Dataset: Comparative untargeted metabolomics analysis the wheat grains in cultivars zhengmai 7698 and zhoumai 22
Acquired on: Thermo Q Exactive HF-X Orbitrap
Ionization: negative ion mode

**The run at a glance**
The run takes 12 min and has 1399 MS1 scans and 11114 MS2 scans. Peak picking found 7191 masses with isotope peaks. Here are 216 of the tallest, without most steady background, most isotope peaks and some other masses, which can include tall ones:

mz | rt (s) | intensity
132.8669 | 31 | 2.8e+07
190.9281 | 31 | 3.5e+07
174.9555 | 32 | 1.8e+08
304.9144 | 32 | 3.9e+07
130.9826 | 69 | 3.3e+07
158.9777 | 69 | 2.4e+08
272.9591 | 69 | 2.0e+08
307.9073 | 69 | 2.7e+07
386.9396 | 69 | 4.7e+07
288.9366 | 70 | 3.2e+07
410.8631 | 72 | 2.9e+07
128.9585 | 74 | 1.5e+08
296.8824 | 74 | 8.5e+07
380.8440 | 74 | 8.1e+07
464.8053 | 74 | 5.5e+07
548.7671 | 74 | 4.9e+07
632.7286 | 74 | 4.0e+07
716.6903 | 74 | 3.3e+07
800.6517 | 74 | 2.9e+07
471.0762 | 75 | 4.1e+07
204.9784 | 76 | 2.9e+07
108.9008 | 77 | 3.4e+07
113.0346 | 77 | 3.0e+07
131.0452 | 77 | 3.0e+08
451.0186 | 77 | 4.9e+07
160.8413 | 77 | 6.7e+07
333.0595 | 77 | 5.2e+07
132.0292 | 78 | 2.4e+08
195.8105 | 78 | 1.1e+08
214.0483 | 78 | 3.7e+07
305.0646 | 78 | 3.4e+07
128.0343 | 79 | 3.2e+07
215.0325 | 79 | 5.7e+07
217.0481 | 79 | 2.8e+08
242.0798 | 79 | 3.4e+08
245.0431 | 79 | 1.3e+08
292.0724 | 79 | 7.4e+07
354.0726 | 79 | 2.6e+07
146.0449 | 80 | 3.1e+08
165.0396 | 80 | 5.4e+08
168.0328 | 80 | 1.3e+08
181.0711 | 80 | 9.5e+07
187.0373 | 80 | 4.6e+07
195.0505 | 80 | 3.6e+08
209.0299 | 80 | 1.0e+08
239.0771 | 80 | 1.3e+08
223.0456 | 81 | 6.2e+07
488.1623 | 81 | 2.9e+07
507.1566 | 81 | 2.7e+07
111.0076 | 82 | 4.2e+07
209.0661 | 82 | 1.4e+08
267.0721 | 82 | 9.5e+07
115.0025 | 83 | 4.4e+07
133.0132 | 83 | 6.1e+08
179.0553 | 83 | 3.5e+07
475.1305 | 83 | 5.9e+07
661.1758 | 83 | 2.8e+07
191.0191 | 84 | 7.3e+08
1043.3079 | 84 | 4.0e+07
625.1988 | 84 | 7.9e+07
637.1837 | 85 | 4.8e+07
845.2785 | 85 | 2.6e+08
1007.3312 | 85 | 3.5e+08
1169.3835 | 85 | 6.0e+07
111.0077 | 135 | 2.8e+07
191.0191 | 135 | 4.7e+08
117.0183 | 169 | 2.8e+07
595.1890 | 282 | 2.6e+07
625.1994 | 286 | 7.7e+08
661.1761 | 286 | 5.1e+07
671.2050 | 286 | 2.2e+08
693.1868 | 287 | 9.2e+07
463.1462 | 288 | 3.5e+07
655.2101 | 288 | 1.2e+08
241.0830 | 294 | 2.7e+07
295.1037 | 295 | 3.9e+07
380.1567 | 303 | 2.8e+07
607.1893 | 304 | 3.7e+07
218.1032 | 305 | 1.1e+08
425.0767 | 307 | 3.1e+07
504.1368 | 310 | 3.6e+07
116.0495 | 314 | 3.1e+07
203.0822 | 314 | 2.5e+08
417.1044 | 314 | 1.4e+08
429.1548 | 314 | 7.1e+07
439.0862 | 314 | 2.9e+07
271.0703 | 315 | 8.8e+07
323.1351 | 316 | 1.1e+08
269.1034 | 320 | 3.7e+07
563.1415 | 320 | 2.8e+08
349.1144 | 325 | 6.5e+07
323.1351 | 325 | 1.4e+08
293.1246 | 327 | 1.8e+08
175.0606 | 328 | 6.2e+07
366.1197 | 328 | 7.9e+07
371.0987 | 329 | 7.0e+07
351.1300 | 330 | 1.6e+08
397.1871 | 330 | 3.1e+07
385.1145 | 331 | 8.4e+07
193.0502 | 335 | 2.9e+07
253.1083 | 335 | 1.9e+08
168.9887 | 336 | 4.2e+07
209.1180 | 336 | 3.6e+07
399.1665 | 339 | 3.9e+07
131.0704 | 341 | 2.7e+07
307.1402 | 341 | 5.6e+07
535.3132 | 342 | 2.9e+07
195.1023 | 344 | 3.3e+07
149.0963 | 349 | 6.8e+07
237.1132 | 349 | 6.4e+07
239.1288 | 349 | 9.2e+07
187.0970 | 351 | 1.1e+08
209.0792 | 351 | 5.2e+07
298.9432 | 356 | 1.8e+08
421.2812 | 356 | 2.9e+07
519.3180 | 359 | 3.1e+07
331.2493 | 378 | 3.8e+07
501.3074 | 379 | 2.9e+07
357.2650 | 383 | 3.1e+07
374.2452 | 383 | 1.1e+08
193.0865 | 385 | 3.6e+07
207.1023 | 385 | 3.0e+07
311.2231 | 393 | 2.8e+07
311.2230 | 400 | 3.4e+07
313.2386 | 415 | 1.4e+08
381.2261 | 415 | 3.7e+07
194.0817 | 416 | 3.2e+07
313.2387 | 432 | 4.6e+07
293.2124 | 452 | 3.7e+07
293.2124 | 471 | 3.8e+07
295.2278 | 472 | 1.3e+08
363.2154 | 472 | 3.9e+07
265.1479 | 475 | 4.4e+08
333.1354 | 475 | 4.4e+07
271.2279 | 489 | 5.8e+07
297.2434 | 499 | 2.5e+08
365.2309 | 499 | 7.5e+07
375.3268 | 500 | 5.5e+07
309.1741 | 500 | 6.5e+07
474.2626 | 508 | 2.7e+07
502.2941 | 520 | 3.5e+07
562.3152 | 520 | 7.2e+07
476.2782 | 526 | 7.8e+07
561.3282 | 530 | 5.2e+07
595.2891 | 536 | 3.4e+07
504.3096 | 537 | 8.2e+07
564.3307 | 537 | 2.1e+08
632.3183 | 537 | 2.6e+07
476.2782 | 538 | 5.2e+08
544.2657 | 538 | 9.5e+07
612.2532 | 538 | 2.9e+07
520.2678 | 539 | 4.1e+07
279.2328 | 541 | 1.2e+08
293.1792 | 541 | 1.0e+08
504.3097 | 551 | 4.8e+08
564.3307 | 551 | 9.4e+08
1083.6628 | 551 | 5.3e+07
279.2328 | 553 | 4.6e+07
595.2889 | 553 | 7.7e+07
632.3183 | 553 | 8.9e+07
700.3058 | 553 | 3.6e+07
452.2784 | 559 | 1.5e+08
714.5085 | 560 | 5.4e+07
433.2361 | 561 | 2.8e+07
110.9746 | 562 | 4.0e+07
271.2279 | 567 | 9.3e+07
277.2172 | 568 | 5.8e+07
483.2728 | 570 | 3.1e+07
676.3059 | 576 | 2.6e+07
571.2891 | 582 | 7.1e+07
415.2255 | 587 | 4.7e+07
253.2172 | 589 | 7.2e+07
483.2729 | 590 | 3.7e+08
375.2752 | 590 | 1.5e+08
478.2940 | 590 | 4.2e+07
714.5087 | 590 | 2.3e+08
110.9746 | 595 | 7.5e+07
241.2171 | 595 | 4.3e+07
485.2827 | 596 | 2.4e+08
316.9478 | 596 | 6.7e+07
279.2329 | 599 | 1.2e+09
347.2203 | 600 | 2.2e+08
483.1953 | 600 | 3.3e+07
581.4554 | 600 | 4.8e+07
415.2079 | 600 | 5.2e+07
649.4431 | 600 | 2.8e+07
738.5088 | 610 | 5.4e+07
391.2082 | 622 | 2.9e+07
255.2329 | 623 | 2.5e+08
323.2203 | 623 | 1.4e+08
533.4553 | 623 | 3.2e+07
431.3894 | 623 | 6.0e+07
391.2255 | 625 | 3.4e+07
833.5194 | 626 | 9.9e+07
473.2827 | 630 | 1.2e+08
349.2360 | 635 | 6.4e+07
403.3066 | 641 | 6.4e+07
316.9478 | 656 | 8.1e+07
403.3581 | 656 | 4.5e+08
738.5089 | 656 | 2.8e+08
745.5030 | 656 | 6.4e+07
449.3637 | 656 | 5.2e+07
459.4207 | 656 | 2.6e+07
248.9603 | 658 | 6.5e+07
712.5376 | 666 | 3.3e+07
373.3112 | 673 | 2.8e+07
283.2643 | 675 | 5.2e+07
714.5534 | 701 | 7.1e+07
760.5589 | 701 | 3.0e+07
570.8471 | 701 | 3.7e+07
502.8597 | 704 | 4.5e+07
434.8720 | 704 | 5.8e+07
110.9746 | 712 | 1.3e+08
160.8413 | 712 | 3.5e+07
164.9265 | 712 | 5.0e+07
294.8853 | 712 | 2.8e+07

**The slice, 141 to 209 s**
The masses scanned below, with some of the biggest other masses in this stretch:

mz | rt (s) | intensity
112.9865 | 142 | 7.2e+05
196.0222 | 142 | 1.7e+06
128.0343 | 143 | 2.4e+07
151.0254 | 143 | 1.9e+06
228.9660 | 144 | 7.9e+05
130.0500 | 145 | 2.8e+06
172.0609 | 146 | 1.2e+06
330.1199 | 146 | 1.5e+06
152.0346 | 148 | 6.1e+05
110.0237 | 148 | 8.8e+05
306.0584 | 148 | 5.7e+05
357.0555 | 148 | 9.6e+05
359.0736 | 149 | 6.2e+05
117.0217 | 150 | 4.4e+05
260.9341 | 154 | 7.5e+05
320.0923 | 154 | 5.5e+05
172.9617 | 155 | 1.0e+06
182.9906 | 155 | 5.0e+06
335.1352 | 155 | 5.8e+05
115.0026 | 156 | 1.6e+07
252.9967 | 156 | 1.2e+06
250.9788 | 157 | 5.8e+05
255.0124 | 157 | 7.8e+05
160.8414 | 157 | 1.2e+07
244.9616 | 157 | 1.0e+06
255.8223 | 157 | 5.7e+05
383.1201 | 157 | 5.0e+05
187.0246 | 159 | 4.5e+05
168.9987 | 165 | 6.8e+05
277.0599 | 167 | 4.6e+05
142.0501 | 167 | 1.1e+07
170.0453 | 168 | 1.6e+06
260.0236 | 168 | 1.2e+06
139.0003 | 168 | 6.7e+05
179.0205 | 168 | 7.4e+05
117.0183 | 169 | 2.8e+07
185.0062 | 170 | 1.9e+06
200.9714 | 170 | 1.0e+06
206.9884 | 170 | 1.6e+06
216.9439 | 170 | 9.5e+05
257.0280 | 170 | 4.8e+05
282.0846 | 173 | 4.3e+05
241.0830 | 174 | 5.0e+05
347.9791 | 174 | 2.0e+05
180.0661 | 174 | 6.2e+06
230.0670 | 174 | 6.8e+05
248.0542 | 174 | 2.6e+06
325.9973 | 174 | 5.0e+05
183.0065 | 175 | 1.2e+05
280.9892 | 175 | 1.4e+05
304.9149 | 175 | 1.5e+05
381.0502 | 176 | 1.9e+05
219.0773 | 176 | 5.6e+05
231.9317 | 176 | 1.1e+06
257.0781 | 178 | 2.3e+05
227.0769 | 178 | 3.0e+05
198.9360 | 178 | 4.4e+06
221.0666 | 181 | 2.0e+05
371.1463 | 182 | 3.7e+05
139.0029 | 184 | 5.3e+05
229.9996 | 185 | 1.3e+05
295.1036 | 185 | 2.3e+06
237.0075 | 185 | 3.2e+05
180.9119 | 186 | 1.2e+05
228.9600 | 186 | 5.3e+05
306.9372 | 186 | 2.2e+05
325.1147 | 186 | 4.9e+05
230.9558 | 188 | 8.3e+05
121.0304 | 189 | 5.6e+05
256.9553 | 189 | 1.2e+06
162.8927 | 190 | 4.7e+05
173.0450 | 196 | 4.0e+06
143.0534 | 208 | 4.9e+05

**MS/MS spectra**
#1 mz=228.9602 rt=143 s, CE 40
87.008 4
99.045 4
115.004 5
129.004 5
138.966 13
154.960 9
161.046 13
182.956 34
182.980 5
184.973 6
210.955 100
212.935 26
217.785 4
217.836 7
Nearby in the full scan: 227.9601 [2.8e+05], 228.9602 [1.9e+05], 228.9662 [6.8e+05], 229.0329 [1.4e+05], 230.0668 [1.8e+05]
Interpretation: Reads as inorganic or metal-containing ion. The spectrum may be mixed.

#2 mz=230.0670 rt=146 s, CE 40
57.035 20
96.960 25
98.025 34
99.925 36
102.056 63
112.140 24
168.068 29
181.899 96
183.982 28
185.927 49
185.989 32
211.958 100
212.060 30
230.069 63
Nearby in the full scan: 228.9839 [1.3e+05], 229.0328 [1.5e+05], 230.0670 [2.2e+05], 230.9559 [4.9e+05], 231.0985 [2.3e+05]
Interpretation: Mass differences fit C5H8O4 to 98.025. The spectrum may be mixed.

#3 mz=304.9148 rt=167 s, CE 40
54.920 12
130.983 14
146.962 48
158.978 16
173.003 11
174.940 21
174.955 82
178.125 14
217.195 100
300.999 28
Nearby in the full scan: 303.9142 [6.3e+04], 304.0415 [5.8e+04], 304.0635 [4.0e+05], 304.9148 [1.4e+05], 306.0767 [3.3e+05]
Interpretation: Reads as inorganic or metal-containing ion. A better scan would help confirm this.

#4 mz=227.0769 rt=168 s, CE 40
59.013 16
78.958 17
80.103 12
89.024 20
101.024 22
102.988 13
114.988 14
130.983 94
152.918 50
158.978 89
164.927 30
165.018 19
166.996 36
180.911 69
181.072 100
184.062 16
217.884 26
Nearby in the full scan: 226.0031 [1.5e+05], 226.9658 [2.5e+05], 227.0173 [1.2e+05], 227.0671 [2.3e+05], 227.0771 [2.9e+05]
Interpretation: Ion formula C7H15O8-; adduct and structure open. A better scan would help confirm this. Much of the strong signal is not assigned to this ion. The spectrum may be mixed.

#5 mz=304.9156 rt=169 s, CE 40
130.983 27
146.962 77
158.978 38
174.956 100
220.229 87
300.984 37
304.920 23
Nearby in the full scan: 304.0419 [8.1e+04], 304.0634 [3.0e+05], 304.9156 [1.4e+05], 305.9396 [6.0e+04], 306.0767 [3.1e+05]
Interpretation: Reads as inorganic or metal-containing ion.

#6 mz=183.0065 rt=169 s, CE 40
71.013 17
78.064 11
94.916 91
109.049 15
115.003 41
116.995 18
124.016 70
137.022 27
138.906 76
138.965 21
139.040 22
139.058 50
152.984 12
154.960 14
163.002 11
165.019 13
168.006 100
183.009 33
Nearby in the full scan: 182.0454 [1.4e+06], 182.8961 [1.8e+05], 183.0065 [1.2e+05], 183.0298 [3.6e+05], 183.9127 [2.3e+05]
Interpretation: Unknown. The spectrum may be mixed.

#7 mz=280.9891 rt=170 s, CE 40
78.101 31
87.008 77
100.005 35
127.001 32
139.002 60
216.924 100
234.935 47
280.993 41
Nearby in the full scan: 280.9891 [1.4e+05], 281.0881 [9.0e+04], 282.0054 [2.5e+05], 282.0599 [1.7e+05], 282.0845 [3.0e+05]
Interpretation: Reads as inorganic or metal-containing ion. A better scan would help confirm this. The spectrum may be mixed.

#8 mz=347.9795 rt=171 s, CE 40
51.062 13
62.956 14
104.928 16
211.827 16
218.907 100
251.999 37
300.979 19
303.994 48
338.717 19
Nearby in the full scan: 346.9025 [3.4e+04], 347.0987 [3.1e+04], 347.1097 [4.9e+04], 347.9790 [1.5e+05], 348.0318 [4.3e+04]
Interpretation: Reads as inorganic or metal-containing ion.

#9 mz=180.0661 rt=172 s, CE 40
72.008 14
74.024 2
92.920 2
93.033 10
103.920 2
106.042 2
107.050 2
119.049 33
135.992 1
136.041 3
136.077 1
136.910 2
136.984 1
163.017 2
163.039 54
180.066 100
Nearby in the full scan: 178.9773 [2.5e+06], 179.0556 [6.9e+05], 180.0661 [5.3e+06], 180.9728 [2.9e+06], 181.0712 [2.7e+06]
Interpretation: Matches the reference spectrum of Tyrosine. Formula C9H11NO3, ion [M-H]-, structure NC(Cc1ccc(O)cc1)C(=O)O. The isomer 3-Hydroxyphenylalanine (NC(Cc1cccc(O)c1)C(=O)O) fits about as well.
Assigned peaks: 180.066 C9H10NO3- precursor; 163.039 C9H7O3- (loss of NH3); 119.049 C8H7O- (loss of CH3NO2); 107.050 C7H7O- (loss of C2H3NO2); 93.033 C6H5O- (loss of C3H5NO2); 74.024 C2H4NO2-; 72.008 C2H2NO2-

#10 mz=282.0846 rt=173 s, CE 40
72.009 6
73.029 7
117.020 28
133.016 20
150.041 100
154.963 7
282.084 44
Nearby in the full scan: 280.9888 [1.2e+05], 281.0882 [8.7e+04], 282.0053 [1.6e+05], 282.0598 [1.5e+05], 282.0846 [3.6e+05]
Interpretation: Tentatively Guanosine, Nc1nc2c(ncn2C2OC(CO)C(O)C2O)c(=O)[nH]1 or a related isomer (C10H13N5O5, [M-H]-). Likely class: Purine nucleosides.
Chance of each structure for C10H13N5O5 [M-H]-: Guanosine, Nc1nc2c(ncn2C2OC(CO)C(O)C2O)c(=O)[nH]1 (0.21); Crotonoside, Nc1nc(O)nc2c1ncn2C1OC(CO)C(O)C1O (0.03); not listed (0.76)
Assigned peaks: 282.084 C10H12N5O5- precursor; 150.041 C5H4N5O-; 73.029 C3H5O2-; 72.009 C2H2NO2-

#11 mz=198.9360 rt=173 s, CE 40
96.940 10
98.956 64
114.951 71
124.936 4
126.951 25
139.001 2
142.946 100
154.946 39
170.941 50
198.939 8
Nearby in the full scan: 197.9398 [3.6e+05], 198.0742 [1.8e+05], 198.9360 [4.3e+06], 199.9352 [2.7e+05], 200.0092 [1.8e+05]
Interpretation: Reads as inorganic or metal-containing ion.

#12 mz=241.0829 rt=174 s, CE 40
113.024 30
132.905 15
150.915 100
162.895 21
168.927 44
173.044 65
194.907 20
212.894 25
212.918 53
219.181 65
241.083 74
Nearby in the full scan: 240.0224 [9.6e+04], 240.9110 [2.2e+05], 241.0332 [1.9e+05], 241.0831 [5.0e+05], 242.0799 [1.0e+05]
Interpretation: Reads as inorganic or metal-containing ion. The spectrum may be mixed.

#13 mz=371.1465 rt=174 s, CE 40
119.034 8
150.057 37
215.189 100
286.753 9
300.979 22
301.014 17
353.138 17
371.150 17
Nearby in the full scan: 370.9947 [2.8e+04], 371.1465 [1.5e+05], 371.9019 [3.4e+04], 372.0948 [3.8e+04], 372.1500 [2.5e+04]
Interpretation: Ion formula probably C16H23N2O8-. A better scan would help confirm this. Much of the strong signal is not assigned to this ion.

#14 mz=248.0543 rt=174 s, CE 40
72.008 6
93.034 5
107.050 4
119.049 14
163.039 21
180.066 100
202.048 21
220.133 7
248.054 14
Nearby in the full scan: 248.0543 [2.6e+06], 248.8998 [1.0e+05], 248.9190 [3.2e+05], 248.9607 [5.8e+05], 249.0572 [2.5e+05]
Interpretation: Comes out with scan 9, and the two masses fit one molecule, C9H11NO3, as [M-H]- there and [M-H+HCOONa]- here. The ion is then C10H11NNaO5-.
Assigned peaks: 248.054 C10H11NNaO5- precursor; 202.048 C9H9NNaO3- (loss of CH2O2); 180.066 C9H10NO3- (loss of CHNaO2); 163.039 C9H7O3- (loss of CH4NNaO2); 119.049 C8H7O-; 93.034 C6H5O-; 72.008 C2H2NO2-

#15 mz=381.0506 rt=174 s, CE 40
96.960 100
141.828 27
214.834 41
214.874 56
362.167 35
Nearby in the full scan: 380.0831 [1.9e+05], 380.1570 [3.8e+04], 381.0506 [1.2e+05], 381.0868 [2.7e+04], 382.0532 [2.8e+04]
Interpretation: Reads as inorganic or metal-containing ion. A better scan would help confirm this.

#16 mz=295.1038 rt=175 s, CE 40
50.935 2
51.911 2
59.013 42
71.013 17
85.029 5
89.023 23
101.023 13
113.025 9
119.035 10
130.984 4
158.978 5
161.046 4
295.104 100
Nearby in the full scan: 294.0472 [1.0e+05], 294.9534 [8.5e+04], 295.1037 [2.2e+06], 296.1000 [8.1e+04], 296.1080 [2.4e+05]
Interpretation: Ranked ion formulas (unconfirmed): C11H19O9-, score 0.89; C12H15N4O5-, score 0.10. If C11H19O9-: fragment formulas: 101.023 C4H5O3-, 89.023 C3H5O3-, 85.029 C4H5O2-, 71.013 C3H3O2-, 59.013 C2H3O2-.

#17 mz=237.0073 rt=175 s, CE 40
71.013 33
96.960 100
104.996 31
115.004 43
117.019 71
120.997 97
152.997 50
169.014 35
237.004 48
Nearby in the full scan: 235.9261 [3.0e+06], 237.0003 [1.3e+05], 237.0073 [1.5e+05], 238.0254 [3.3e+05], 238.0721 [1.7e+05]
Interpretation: Ion C7H9O7S-, likely [M-H]- of C7H10O7S; structure open. A better scan would help confirm this. The spectrum may be mixed.
Chance of each structure for C7H10O7S [M-H]-: O=C(O)CC(SCC(O)C(=O)O)C(=O)O (in silico) (0.15); not listed (0.85)
Assigned peaks: 237.004 C7H9O7S- precursor; 169.014 C7H5O5-; 117.019 C4H5O4-; 115.004 C4H3O4-; 96.960 HO4S-; 71.013 C3H3O2-

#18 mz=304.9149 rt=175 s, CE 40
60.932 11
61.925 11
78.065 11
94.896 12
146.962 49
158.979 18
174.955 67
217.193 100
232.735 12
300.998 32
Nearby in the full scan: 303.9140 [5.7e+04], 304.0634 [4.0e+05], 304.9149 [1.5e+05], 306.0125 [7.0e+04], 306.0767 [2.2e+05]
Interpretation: Reads as inorganic or metal-containing ion. A better scan would help confirm this.

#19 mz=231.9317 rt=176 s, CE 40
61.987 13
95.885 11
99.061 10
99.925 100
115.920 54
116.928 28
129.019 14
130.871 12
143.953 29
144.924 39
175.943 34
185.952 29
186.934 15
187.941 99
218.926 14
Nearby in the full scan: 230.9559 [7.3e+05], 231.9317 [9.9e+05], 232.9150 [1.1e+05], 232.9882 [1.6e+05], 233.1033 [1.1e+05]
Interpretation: Reads as inorganic or metal-containing ion.

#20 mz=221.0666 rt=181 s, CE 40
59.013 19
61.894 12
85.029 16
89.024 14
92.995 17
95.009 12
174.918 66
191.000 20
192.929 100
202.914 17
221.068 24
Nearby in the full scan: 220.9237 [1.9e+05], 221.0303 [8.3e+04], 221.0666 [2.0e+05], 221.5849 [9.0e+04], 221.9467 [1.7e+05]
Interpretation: Ion formula probably C8H13O7-. May be an in-source fragment. Much of the strong signal is not assigned to this ion. The spectrum may be mixed.

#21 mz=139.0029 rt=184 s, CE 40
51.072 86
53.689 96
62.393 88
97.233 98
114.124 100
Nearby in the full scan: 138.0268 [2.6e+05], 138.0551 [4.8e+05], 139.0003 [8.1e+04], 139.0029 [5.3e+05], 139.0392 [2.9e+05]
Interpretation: Ion formula probably C6H3O4-. May be an in-source fragment. Much of the strong signal is not assigned to this ion. The spectrum may be mixed.

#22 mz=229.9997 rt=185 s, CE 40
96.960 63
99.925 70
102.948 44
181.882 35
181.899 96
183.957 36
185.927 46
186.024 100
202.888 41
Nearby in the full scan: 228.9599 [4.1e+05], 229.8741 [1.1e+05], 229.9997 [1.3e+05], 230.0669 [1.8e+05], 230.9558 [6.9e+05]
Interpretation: Reads as inorganic or metal-containing ion. The spectrum may be mixed.

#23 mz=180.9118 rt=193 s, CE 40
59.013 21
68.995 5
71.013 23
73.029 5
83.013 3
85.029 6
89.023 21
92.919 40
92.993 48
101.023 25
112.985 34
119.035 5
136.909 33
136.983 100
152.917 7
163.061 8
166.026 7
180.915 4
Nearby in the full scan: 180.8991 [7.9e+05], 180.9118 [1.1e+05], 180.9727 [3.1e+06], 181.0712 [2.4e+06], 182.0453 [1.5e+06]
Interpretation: Unknown. The spectrum may be mixed.

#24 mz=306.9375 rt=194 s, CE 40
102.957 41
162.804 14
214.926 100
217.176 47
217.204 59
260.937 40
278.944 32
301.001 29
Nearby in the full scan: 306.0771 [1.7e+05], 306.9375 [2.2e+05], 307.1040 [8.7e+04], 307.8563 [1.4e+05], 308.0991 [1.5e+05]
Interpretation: Reads as inorganic or metal-containing ion. A better scan would help confirm this.

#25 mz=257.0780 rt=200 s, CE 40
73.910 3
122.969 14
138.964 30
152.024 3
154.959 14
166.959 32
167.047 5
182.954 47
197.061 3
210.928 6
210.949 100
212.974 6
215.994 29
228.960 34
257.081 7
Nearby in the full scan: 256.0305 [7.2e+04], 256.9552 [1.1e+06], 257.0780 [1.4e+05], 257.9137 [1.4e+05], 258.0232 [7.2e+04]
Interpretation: Reads as inorganic or metal-containing ion. The spectrum may be mixed.

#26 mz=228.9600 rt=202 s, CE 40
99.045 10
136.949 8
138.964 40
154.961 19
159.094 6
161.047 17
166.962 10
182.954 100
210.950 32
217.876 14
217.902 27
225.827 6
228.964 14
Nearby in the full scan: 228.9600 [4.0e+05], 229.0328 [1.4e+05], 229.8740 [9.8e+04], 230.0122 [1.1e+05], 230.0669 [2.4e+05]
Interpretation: Reads as inorganic or metal-containing ion.

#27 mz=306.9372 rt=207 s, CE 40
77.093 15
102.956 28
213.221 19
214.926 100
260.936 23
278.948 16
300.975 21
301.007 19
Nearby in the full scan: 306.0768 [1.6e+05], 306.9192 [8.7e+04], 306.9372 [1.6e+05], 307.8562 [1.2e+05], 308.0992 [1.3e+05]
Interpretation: Reads as inorganic or metal-containing ion. The spectrum may be mixed.

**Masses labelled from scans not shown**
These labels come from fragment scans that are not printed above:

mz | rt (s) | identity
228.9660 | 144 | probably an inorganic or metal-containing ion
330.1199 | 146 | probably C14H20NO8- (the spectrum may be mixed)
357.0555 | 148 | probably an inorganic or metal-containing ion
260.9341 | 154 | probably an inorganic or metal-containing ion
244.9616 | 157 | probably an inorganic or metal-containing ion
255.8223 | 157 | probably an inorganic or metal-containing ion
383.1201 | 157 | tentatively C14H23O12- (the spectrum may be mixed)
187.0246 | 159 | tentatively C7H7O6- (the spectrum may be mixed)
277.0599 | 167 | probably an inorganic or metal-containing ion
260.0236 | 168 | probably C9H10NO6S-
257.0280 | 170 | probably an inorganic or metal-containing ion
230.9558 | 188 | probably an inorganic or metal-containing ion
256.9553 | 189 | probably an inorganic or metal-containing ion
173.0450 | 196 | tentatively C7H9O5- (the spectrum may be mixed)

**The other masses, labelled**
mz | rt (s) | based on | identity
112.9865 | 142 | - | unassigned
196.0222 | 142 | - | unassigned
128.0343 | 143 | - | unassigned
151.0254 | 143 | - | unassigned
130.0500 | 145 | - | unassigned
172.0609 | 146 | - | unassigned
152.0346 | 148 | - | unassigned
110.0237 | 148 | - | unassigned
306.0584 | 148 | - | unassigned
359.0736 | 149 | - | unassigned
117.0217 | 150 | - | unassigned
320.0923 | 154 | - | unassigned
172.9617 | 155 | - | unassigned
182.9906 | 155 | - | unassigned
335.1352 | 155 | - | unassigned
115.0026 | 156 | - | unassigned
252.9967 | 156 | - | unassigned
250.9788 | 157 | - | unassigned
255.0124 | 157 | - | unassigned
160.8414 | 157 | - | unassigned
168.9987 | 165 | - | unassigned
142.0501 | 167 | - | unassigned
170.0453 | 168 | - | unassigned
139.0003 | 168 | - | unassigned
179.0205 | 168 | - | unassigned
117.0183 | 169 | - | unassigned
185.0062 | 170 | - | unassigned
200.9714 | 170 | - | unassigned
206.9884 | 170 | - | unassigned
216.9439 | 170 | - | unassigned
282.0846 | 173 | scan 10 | tentatively Guanosine or an isomer, C10H13N5O5 [M-H]-
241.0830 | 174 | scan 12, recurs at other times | probably an inorganic or metal-containing ion (perhaps background, or a peak's tail)
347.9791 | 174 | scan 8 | probably an inorganic or metal-containing ion
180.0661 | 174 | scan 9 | putatively Tyrosine or an isomer, C9H11NO3 [M-H]-
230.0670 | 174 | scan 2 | unassigned
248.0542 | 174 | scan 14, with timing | probably [M-H+HCOONa]- of the molecule that gives 180.0661 (putatively Tyrosine or an isomer)
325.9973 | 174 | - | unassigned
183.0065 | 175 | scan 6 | unassigned
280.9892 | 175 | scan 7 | probably an inorganic or metal-containing ion
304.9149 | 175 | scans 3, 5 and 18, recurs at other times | probably an inorganic or metal-containing ion (perhaps background, or a peak's tail)
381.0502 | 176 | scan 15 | probably an inorganic or metal-containing ion
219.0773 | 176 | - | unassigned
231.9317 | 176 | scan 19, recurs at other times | probably an inorganic or metal-containing ion (perhaps background, or a peak's tail)
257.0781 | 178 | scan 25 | probably an inorganic or metal-containing ion
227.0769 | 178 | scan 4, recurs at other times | probably C7H15O8- (the spectrum may be mixed) (perhaps background, or a peak's tail)
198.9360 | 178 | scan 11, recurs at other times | probably an inorganic or metal-containing ion (perhaps background, or a peak's tail)
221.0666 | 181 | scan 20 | tentatively C8H13O7- (the spectrum may be mixed)
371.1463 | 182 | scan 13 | tentatively C16H23N2O8- (the spectrum may be mixed)
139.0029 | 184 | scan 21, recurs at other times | tentatively C6H3O4- (the spectrum may be mixed) (perhaps background, or a peak's tail)
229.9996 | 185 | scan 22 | probably an inorganic or metal-containing ion
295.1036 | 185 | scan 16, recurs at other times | unassigned (perhaps background, or a peak's tail)
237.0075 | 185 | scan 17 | probably C7H10O7S [M-H]- (the spectrum may be mixed)
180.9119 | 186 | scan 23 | unassigned
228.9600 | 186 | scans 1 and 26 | probably an inorganic or metal-containing ion
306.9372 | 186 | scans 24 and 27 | probably an inorganic or metal-containing ion
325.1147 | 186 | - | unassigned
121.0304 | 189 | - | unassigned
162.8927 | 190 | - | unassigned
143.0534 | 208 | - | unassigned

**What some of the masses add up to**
- At 174 s, 2 masses probably come from one molecule, putatively Tyrosine or an isomer (C9H11NO3): 180.0661 [M-H]- and 248.0542 [M-H+HCOONa]-.